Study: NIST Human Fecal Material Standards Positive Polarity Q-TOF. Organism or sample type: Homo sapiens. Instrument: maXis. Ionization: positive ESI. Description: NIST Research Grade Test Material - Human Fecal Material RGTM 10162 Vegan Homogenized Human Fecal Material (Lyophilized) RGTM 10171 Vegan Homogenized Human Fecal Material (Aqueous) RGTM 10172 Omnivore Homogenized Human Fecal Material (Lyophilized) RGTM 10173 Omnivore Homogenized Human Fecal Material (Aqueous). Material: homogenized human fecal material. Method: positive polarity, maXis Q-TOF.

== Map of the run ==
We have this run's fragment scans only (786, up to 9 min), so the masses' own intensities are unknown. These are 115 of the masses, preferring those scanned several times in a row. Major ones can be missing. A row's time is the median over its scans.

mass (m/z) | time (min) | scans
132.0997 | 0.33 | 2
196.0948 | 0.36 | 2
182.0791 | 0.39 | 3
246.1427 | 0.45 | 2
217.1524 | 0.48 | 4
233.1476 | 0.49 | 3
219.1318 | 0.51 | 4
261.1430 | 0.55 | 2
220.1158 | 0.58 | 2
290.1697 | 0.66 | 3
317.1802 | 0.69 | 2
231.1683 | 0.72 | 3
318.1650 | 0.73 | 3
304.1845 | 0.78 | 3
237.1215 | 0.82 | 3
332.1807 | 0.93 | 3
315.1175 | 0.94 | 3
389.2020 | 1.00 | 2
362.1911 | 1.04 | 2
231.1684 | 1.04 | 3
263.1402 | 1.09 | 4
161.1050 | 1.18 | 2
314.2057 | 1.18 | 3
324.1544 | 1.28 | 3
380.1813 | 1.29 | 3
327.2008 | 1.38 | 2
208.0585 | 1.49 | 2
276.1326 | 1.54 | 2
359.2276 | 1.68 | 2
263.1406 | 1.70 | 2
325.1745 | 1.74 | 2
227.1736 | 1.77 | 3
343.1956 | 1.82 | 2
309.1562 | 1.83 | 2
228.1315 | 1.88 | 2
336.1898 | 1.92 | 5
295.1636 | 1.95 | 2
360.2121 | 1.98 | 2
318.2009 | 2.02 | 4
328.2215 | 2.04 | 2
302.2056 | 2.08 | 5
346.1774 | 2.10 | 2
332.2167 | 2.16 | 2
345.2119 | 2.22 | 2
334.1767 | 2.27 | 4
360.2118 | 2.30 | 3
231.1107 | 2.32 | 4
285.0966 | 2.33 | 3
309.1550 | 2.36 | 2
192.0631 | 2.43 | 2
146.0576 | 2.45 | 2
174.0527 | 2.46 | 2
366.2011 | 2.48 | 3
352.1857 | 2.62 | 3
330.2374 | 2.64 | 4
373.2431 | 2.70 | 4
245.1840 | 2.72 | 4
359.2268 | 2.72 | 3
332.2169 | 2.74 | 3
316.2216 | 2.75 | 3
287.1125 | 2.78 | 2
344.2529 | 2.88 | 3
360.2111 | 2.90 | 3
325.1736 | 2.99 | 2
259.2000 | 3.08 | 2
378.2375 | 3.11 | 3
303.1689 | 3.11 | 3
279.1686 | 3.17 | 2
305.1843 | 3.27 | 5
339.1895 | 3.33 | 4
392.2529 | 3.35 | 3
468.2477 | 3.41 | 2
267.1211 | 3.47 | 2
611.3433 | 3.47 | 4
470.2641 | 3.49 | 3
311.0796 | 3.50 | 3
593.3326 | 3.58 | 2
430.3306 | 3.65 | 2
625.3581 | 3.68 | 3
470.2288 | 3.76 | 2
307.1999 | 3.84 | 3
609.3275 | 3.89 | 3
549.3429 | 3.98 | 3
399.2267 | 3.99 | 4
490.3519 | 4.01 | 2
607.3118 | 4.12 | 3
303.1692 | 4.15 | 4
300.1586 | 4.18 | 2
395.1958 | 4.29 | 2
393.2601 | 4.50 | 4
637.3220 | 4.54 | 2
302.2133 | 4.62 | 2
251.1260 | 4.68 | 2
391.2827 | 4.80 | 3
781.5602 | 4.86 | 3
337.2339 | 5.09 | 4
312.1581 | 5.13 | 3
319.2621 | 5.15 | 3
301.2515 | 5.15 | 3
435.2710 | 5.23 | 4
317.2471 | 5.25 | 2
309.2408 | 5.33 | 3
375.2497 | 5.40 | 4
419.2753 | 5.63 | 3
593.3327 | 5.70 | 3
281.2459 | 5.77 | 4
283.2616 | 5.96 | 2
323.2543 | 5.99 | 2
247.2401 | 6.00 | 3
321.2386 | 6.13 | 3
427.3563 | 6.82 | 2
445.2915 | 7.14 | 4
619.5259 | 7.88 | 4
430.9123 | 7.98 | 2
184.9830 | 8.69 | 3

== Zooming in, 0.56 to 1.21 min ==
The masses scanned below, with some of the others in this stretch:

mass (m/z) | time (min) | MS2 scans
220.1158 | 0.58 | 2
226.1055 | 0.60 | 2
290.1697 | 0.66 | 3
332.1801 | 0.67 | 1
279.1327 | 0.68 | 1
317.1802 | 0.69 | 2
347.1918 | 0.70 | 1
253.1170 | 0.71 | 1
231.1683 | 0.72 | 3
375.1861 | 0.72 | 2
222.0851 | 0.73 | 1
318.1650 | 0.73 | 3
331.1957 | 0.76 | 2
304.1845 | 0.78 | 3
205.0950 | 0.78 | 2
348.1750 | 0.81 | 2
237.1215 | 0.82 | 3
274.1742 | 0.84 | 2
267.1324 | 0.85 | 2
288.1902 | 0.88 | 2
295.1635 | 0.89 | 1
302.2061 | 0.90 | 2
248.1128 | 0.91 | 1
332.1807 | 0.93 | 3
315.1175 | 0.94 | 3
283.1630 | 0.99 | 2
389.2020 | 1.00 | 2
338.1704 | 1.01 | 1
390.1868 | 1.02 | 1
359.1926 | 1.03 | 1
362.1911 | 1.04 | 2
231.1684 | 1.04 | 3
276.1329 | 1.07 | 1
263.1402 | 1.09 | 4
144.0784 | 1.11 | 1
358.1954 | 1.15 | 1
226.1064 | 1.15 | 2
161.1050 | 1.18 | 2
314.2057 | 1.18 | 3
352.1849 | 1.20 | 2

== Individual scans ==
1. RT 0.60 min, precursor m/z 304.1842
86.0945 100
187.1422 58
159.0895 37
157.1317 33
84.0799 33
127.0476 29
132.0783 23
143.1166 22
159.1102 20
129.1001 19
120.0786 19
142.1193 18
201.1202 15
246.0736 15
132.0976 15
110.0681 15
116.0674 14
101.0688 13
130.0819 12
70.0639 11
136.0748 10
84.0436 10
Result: Ion C13H26N3O5+, likely [M+H]+ of C13H25N3O5; structure open. Confidence 0.94.
Assigned peaks:
- 70.0639: C4H8N+
- 84.0436: C4H6NO+
- 84.0799: C5H10N+
- 86.0945: C5H12N+
- 101.0688: C4H9N2O+
- 127.0476: C5H7N2O2+
- 129.1001: C6H13N2O+
- 132.0783: C9H10N+
- 136.0748: C8H10NO+
- 143.1166: C7H15N2O+
- 157.1317: C8H17N2O+
- 159.0895: C10H11N2+
- 159.1102: C7H15N2O2+
- 187.1422: C9H19N2O2+
- 201.1202: C9H17N2O3+

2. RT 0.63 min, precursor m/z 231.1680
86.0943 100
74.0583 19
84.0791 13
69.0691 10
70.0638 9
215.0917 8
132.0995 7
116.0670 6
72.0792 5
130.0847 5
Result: Ion C11H23N2O3+, likely [M+H]+ of C11H22N2O3; structure open. Confidence 0.80.
Structure candidates for C11H22N2O3 [M+H]+, most likely first:
- Leucylvaline, CC(C)CC(N)C(=O)NC(C(=O)O)C(C)C (0.20)
- none of these (0.80)
Assigned peaks:
- 69.0691: C5H9+
- 70.0638: C4H8N+
- 72.0792: C4H10N+
- 74.0583: C3H8NO+
- 84.0791: C5H10N+
- 86.0943: C5H12N+
- 130.0847: C6H12NO2+
- 132.0995: C6H14NO2+ (loss of C5H9NO)

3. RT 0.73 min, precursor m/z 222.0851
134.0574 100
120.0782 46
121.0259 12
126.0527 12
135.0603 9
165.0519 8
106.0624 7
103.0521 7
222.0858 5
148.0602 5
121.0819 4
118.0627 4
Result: Best ion formula, uncertain: C10H12N3O3+. This spectrum alone may not be enough to confirm it. Confidence 0.81.
Assigned peaks:
- 103.0521: C8H7+
- 118.0627: C8H8N+
- 121.0259: C5H3N3O+•
- 126.0527: C6H8NO2+ (loss of C4H4N2O)
- 134.0574: C8H8NO+ (loss of C2H4N2O2)
- 165.0519: C9H9O3+ (loss of CH3N3)
- 222.0858: C10H12N3O3+ (precursor)

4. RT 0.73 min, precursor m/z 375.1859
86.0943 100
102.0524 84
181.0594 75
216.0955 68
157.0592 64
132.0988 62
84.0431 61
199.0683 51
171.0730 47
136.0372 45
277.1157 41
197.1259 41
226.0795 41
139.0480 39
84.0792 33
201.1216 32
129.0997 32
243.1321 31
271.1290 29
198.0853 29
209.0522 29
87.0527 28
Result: Ion C15H27N4O7+, likely [M+H]+ of C15H26N4O7; structure open. Confidence 0.93.
Structure candidates for C15H26N4O7 [M+H]+, most likely first:
- Glu-Asn-Leu, CC(C)CC(NC(=O)C(CC(N)=O)NC(=O)C(N)CCC(=O)O)C(=O)O (0.08)
- Asn-Glu-Ile, CCC(C)C(NC(=O)C(CCC(=O)O)NC(=O)C(N)CC(N)=O)C(=O)O (0.07)
- none of these (0.85)
Assigned peaks:
- 84.0431: C4H6NO+
- 84.0792: C5H10N+
- 129.0997: C6H13N2O+
- 136.0372: C7H6NO2+
- 139.0480: C6H7N2O2+
- 157.0592: C6H9N2O3+
- 181.0594: C8H9N2O3+
- 197.1259: C10H17N2O2+
- 198.0853: C8H12N3O3+
- 199.0683: C8H11N2O4+
- 201.1216: C9H17N2O3+
- 216.0955: C8H14N3O4+
- 226.0795: C9H12N3O4+
- 243.1321: C11H19N2O4+
- 277.1157: C14H17N2O4+

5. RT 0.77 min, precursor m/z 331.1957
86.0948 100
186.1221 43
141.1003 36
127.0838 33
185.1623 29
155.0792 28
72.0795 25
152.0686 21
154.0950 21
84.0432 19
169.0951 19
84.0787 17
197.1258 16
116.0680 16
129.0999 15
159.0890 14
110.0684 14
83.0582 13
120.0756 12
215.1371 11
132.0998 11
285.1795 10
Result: Ion C14H27N4O5+, likely [M+H]+ of C14H26N4O5; structure open. Confidence 0.95.
Assigned peaks:
- 72.0795: C4H10N+
- 84.0432: C4H6NO+
- 86.0948: C5H12N+
- 129.0999: C6H13N2O+
- 132.0998: C6H14NO2+
- 141.1003: C7H13N2O+
- 152.0686: C8H10NO2+
- 154.0950: C7H12N3O+
- 155.0792: C7H11N2O2+
- 159.0890: C10H11N2+
- 169.0951: C8H13N2O2+
- 185.1623: C10H21N2O+
- 186.1221: C8H16N3O2+
- 197.1258: C10H17N2O2+
- 215.1371: C10H19N2O3+

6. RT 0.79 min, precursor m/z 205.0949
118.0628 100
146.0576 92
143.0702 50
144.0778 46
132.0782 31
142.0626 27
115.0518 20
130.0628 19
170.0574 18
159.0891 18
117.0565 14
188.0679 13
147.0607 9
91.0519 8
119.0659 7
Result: Likely Tryptophan, NC(Cc1c[nH]c2ccccc12)C(=O)O or a close isomer (C11H12N2O2, [M+H]+). Confidence 0.84.
Structure candidates for C11H12N2O2 [M+H]+, most likely first:
- Tryptophan, NC(Cc1c[nH]c2ccccc12)C(=O)O (0.36)
- none of these (0.64)
Assigned peaks:
- 115.0518: C9H7+ (loss of C2H6N2O2)
- 117.0565: C8H7N+•
- 118.0628: C8H8N+ (loss of C3H5NO2)
- 130.0628: C9H8N+ (loss of C2H5NO2)
- 132.0782: C9H10N+ (loss of C2H3NO2)
- 142.0626: C10H8N+ (loss of CH5NO2)
- 143.0702: C10H9N+•
- 146.0576: C9H8NO+ (loss of C2H5NO)
- 159.0891: C10H11N2+ (loss of CH2O2)
- 170.0574: C11H8NO+ (loss of H2O + NH3)
- 188.0679: C11H10NO2+ (loss of NH3)

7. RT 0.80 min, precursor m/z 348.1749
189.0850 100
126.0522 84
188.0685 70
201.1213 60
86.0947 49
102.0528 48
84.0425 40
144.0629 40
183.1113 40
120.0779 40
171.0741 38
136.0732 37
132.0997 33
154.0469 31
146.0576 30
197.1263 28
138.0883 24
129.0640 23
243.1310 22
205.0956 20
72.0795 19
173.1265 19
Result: Ion C14H26N3O7+, likely [M+H]+ of C14H25N3O7; structure open. Confidence 0.93.
Structure candidates for C14H25N3O7 [M+H]+, most likely first:
- Ser-Glu-Ile, CCC(C)C(NC(=O)C(CCC(=O)O)NC(=O)C(N)CO)C(=O)O (0.15)
- Ser-Glu-Leu, CC(C)CC(NC(=O)C(CCC(=O)O)NC(=O)C(N)CO)C(=O)O (0.07)
- none of these (0.78)
Assigned peaks:
- 72.0795: C4H10N+
- 84.0425: C4H6NO+
- 86.0947: C5H12N+
- 102.0528: C4H8NO2+
- 129.0640: C5H9N2O2+
- 132.0997: C6H14NO2+
- 136.0732: C8H10NO+
- 144.0629: C6H10NO3+
- 146.0576: C9H8NO+
- 171.0741: C7H11N2O3+
- 173.1265: C8H17N2O2+
- 183.1113: C9H15N2O2+
- 188.0685: C11H10NO2+
- 189.0850: C7H13N2O4+
- 197.1263: C10H17N2O2+
- 201.1213: C9H17N2O3+
- 205.0956: C11H13N2O2+
- 243.1310: C11H19N2O4+

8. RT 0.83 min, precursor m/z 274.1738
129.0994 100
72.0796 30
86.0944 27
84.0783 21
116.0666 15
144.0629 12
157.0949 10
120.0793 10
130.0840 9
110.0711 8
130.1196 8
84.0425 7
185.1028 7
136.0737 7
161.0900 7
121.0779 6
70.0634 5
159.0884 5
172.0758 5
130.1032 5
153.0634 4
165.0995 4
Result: Ion C12H24N3O4+, likely [M+H]+ of C12H23N3O4; structure open.

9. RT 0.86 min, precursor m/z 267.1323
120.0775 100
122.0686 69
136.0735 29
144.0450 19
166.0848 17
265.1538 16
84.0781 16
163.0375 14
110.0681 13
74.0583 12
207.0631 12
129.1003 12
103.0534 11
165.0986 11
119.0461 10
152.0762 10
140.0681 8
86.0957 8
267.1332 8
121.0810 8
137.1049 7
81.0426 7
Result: Tentatively H-Thr-Phe-OH, CC(O)C(N)C(=O)NC(Cc1ccccc1)C(=O)O or a related isomer (C13H18N2O4, [M+H]+). Confidence 0.55. Likely class: Carboxylic acids and derivatives.
Structure candidates for C13H18N2O4 [M+H]+, most likely first:
- H-Thr-Phe-OH, CC(O)C(N)C(=O)NC(Cc1ccccc1)C(=O)O (0.24)
- none of these (0.76)
Assigned peaks:
- 74.0583: C3H8NO+
- 86.0957: C5H12N+
- 103.0534: C8H7+
- 129.1003: C6H13N2O+
- 136.0735: C8H10NO+
- 137.1049: C8H13N2+
- 140.0681: C7H10NO2+
- 163.0375: C9H7O3+
- 166.0848: C9H12NO2+
- 207.0631: C11H11O4+ (loss of C2H8N2)
- 267.1332: C13H19N2O4+ (precursor)

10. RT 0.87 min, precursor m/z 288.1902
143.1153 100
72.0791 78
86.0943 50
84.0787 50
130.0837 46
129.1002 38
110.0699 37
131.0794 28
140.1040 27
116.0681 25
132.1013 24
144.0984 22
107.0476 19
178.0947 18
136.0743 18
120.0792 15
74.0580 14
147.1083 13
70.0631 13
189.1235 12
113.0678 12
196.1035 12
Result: Ion C13H26N3O4+, likely [M+H]+ of C13H25N3O4; structure open. Confidence 0.98.
Structure candidates for C13H25N3O4 [M+H]+, most likely first:
- Gly-Ile-Val, CCC(C)C(NC(=O)CN)C(=O)NC(C(=O)O)C(C)C (0.07)
- Gly-Val-Ile, CCC(C)C(NC(=O)C(NC(=O)CN)C(C)C)C(=O)O (0.05)
- Gly-Leu-Val, CC(C)CC(NC(=O)CN)C(=O)NC(C(=O)O)C(C)C (0.04)
- none of these (0.84)
Assigned peaks:
- 72.0791: C4H10N+
- 84.0787: C5H10N+
- 107.0476: C7H7O+
- 110.0699: C5H8N3+
- 129.1002: C6H13N2O+
- 130.0837: C6H12NO2+
- 131.0794: C5H11N2O2+
- 132.1013: C6H14NO2+
- 136.0743: C8H10NO+
- 143.1153: C7H15N2O+
- 189.1235: C11H15N3+•

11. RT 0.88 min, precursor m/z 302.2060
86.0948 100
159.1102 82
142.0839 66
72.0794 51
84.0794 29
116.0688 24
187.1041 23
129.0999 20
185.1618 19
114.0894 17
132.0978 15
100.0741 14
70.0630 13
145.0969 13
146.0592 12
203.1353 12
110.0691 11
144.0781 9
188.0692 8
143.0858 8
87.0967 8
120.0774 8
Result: Best ion formula, uncertain: C14H28N3O4+. Confidence 0.66.
Structure candidates for C14H27N3O4 [M+H]+, most likely first:
- Leu-Val-Ala, CC(C)CC(N)C(=O)NC(C(=O)NC(C)C(=O)O)C(C)C (0.05)
- Gly-Ile-Ile, CCC(C)C(NC(=O)C(NC(=O)CN)C(C)CC)C(=O)O (0.04)
- Leu-Ala-Val, CC(C)CC(N)C(=O)NC(C)C(=O)NC(C(=O)O)C(C)C (0.03)
- Val-Ala-Ile, CCC(C)C(NC(=O)C(C)NC(=O)C(N)C(C)C)C(=O)O (0.03)
- none of these (0.85)
Assigned peaks:
- 72.0794: C4H10N+
- 84.0794: C5H10N+
- 86.0948: C5H12N+
- 100.0741: C5H10NO+
- 110.0691: C5H8N3+
- 114.0894: C6H12NO+
- 116.0688: C5H10NO2+
- 129.0999: C6H13N2O+
- 142.0839: C7H12NO2+
- 144.0781: C10H10N+
- 146.0592: C9H8NO+
- 159.1102: C7H15N2O2+
- 185.1618: C10H21N2O+
- 203.1353: C9H19N2O3+ (loss of C5H9NO)

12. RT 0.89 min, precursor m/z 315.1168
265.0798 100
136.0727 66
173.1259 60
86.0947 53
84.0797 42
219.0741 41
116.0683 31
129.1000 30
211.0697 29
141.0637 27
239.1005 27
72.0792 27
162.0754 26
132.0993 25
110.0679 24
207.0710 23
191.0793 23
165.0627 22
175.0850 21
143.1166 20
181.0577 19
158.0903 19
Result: Ion C13H19N2O7+, likely [M+H]+ of C13H18N2O7; structure open. This scan alone may not settle the call. Confidence 0.86.
Assigned peaks:
- 72.0792: C4H10N+
- 84.0797: C5H10N+
- 86.0947: C5H12N+
- 116.0683: C5H10NO2+
- 129.1000: C6H13N2O+
- 132.0993: C6H14NO2+
- 141.0637: C6H9N2O2+
- 143.1166: C7H15N2O+
- 175.0850: C10H11N2O+
- 181.0577: C8H9N2O3+
- 191.0793: C10H11N2O2+
- 211.0697: C9H11N2O4+
- 219.0741: C11H11N2O3+
- 239.1005: C11H15N2O4+ (loss of C2H4O3)
- 265.0798: C12H13N2O5+

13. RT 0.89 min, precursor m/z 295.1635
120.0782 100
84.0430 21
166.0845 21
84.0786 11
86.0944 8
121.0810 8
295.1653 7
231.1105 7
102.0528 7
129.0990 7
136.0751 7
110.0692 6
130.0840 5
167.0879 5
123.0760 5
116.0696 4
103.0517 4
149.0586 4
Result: The ion is C15H23N2O4+. This scan alone may not settle the call.

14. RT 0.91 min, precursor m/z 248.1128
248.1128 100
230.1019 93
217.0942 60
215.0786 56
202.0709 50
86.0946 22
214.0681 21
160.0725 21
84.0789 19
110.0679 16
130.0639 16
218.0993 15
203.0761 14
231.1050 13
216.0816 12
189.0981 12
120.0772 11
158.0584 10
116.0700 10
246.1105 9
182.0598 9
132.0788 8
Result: Best ion formula, uncertain: C11H14N5O2+. Confidence 0.55.
Structure candidates for C11H13N5O2 [M+H]+, most likely first:
- CC(CO)c1cn2c3nc[nH]c3c(=O)n(C)c2n1 (in silico) (0.13)
- none of these (0.87)
Assigned peaks:
- 84.0789: C5H10N+
- 116.0700: C5H10NO2+
- 130.0639: C9H8N+
- 132.0788: C9H10N+
- 160.0725: C8H8N4+•
- 189.0981: C9H11N5+•
- 202.0709: C9H8N5O+ (loss of C2H6O)
- 215.0786: C10H9N5O+•
- 217.0942: C10H11N5O+•
- 230.1019: C11H12N5O+ (loss of H2O)

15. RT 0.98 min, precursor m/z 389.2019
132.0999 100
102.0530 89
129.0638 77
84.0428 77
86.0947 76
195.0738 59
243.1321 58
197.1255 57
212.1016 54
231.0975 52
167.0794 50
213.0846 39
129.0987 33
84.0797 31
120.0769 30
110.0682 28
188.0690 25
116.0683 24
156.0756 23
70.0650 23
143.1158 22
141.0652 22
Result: Tentatively Glu-Gln-Leu, CC(C)CC(NC(=O)C(CCC(N)=O)NC(=O)C(N)CCC(=O)O)C(=O)O or a related isomer (C16H28N4O7, [M+H]+). Confidence 0.51.
Structure candidates for C16H28N4O7 [M+H]+, most likely first:
- Glu-Gln-Leu, CC(C)CC(NC(=O)C(CCC(N)=O)NC(=O)C(N)CCC(=O)O)C(=O)O (0.18)
- Gln-Glu-Ile, CCC(C)C(NC(=O)C(CCC(=O)O)NC(=O)C(N)CCC(N)=O)C(=O)O (0.06)
- Gln-Glu-Leu, CC(C)CC(NC(=O)C(CCC(=O)O)NC(=O)C(N)CCC(N)=O)C(=O)O (0.05)
- Glu-Gln-Ile, CCC(C)C(NC(=O)C(CCC(N)=O)NC(=O)C(N)CCC(=O)O)C(=O)O (0.04)
- none of these (0.67)
Assigned peaks:
- 70.0650: C4H8N+
- 84.0428: C4H6NO+
- 84.0797: C5H10N+
- 86.0947: C5H12N+
- 102.0530: C4H8NO2+
- 116.0683: C5H10NO2+
- 129.0638: C5H9N2O2+
- 132.0999: C6H14NO2+
- 141.0652: C6H9N2O2+
- 143.1158: C7H15N2O+
- 156.0756: C6H10N3O2+
- 167.0794: C8H11N2O2+
- 188.0690: C11H10NO2+
- 195.0738: C9H11N2O3+
- 197.1255: C10H17N2O2+
- 213.0846: C9H13N2O4+
- 231.0975: C14H15O3+
- 243.1321: C11H19N2O4+

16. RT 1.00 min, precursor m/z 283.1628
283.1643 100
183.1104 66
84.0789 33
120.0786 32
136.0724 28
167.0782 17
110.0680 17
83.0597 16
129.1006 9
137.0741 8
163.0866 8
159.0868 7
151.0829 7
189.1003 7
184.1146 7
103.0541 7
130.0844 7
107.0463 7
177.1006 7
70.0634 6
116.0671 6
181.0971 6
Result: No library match. Candidate ion formulas, none certain: C14H23N2O4+, score 0.10. By mass alone: 84.0789 C5H10N+, 83.0597 C4H7N2+, 70.0634 C4H8N+. Possible markers: 84.0789 (lysine or pipecolate immonium).

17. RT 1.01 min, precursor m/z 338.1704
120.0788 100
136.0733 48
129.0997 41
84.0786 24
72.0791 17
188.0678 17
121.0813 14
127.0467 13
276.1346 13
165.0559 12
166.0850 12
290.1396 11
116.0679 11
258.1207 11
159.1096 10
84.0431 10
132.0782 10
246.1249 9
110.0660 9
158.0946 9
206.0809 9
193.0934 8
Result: Ion C16H24N3O5+, likely [M+H]+ of C16H23N3O5; structure open. Confidence 0.92.
Assigned peaks:
- 72.0791: C4H10N+
- 84.0431: C4H6NO+
- 129.0997: C6H13N2O+
- 132.0782: C9H10N+
- 136.0733: C8H10NO+
- 158.0946: C11H12N+
- 165.0559: C12H7N+•
- 166.0850: C9H12NO2+
- 188.0678: C11H10NO2+
- 258.1207: C14H16N3O2+

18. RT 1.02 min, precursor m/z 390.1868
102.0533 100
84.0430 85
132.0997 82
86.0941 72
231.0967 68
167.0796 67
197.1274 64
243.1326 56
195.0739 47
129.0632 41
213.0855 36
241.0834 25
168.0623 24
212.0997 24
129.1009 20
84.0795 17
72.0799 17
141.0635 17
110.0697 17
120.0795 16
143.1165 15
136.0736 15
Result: Tentatively Glu-Glu-Ile, CCC(C)C(NC(=O)C(CCC(=O)O)NC(=O)C(N)CCC(=O)O)C(=O)O or a related isomer (C16H27N3O8, [M+H]+). Confidence 0.51.
Structure candidates for C16H27N3O8 [M+H]+, most likely first:
- Glu-Glu-Ile, CCC(C)C(NC(=O)C(CCC(=O)O)NC(=O)C(N)CCC(=O)O)C(=O)O (0.11)
- Glu-Glu-Leu, CC(C)CC(NC(=O)C(CCC(=O)O)NC(=O)C(N)CCC(=O)O)C(=O)O (0.08)
- none of these (0.81)
Assigned peaks:
- 72.0799: C4H10N+
- 84.0430: C4H6NO+
- 84.0795: C5H10N+
- 102.0533: C4H8NO2+
- 110.0697: C5H8N3+
- 129.0632: C5H9N2O2+
- 129.1009: C6H13N2O+
- 132.0997: C6H14NO2+
- 136.0736: C8H10NO+
- 141.0635: C6H9N2O2+
- 143.1165: C7H15N2O+
- 167.0796: C8H11N2O2+
- 195.0739: C9H11N2O3+
- 197.1274: C10H17N2O2+
- 212.0997: C9H14N3O3+
- 213.0855: C9H13N2O4+
- 241.0834: C15H13O3+
- 243.1326: C11H19N2O4+

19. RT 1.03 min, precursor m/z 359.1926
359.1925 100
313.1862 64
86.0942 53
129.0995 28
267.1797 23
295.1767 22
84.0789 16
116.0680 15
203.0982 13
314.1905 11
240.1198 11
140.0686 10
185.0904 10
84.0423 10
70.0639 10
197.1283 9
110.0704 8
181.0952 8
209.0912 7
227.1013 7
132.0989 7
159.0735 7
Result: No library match. No formula scored well. Neutral losses: CH2O2 to 313.1862. By mass alone: 84.0789 C5H10N+, 70.0639 C4H8N+. Possible markers: 84.0789 (lysine or pipecolate immonium), 70.0639 (proline immonium).

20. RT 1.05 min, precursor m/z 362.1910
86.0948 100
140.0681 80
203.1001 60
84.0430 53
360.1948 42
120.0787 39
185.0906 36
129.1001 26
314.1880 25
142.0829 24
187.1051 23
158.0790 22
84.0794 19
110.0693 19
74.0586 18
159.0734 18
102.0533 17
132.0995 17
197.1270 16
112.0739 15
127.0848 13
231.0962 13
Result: Ion C15H28N3O7+, likely [M+H]+ of C15H27N3O7; structure open. Confidence 0.97.
Assigned peaks:
- 74.0586: C3H8NO+
- 84.0430: C4H6NO+
- 84.0794: C5H10N+
- 86.0948: C5H12N+
- 102.0533: C4H8NO2+
- 110.0693: C5H8N3+
- 112.0739: C6H10NO+
- 127.0848: C6H11N2O+
- 129.1001: C6H13N2O+
- 132.0995: C6H14NO2+
- 140.0681: C7H10NO2+
- 158.0790: C7H12NO3+
- 185.0906: C8H13N2O3+
- 187.1051: C8H15N2O3+
- 197.1270: C10H17N2O2+
- 203.1001: C8H15N2O4+
- 231.0962: C9H15N2O5+

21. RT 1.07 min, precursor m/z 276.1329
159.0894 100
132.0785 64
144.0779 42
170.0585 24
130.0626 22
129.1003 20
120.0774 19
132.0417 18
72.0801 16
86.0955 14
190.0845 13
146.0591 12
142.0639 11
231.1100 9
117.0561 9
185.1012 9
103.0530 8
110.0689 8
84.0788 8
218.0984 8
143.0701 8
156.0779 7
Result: Tentatively tryptophylalanine, CC(NC(=O)C(N)Cc1c[nH]c2ccccc12)C(=O)O or a related isomer (C14H17N3O3, [M+H]+). Confidence 0.63.
Assigned peaks:
- 72.0801: C4H10N+
- 84.0788: C5H10N+
- 86.0955: C5H12N+
- 103.0530: C8H7+
- 129.1003: C6H13N2O+
- 130.0626: C9H8N+
- 132.0785: C9H10N+
- 142.0639: C10H8N+
- 146.0591: C9H8NO+
- 156.0779: C11H10N+
- 159.0894: C10H11N2+
- 170.0585: C11H8NO+
- 190.0845: C11H12NO2+ (loss of C3H6N2O)
- 231.1100: C13H15N2O2+ (loss of CH3NO)

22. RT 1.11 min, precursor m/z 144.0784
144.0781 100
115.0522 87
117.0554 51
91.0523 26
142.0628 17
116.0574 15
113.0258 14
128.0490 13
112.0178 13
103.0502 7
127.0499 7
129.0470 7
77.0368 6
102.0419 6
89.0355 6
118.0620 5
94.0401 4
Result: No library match. No formula scored well. By mass alone: 142.0628 C10H8N+, 128.0490 C9H6N+, 115.0522 C9H7+.

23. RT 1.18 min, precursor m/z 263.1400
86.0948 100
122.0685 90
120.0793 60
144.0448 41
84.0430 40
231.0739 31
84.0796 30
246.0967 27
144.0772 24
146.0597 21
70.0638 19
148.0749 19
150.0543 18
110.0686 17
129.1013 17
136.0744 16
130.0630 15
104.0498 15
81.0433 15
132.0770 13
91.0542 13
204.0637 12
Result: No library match. No formula scored well. By mass alone: 129.1013 C6H13N2O+, 91.0542 C7H7+, 86.0948 C5H12N+, 84.0796 C5H10N+, 84.0430 C4H6NO+, 70.0638 C4H8N+. Possible markers: 86.0948 (leucine or isoleucine immonium), 84.0796 (lysine or pipecolate immonium), 84.0430 (glutamate or glutamine fragment).

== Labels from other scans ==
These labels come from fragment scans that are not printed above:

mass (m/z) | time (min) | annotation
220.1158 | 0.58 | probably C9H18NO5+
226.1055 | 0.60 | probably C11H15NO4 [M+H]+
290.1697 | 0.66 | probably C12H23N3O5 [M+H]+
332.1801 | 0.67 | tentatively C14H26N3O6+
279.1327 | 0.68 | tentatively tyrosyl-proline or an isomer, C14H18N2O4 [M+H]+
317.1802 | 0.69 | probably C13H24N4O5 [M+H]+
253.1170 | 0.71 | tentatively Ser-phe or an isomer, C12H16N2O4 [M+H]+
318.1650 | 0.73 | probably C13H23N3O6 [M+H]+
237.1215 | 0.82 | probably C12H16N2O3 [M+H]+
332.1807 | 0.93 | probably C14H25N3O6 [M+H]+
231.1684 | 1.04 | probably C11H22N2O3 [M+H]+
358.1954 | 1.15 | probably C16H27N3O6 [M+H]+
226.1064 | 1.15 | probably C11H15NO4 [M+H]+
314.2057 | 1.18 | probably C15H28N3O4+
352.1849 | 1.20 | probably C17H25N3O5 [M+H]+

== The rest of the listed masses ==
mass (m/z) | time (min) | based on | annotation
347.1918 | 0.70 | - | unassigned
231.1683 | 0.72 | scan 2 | probably C11H22N2O3 [M+H]+
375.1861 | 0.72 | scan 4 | probably C15H26N4O7 [M+H]+
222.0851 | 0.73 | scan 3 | tentatively C10H12N3O3+
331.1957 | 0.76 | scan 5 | probably C14H26N4O5 [M+H]+
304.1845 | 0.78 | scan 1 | probably C13H25N3O5 [M+H]+
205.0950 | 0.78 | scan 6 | likely Tryptophan or an isomer, C11H12N2O2 [M+H]+
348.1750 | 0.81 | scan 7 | probably C14H25N3O7 [M+H]+
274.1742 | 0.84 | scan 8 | probably C12H23N3O4 [M+H]+
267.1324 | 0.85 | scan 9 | tentatively H-Thr-Phe-OH or an isomer, C13H18N2O4 [M+H]+
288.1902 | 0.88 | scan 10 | probably C13H25N3O4 [M+H]+
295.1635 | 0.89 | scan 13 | probably C15H23N2O4+
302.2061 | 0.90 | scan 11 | tentatively C14H28N3O4+
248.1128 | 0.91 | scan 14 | tentatively C11H14N5O2+
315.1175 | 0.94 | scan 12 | probably C13H18N2O7 [M+H]+
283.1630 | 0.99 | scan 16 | unassigned
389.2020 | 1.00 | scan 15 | tentatively Glu-Gln-Leu or an isomer, C16H28N4O7 [M+H]+
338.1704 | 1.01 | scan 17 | probably C16H23N3O5 [M+H]+
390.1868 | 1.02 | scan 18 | tentatively Glu-Glu-Ile or an isomer, C16H27N3O8 [M+H]+
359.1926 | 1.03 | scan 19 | unassigned
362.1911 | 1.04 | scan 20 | probably C15H27N3O7 [M+H]+
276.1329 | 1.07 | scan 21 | tentatively tryptophylalanine or an isomer, C14H17N3O3 [M+H]+
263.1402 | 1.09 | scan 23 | unassigned
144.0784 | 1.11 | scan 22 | unassigned
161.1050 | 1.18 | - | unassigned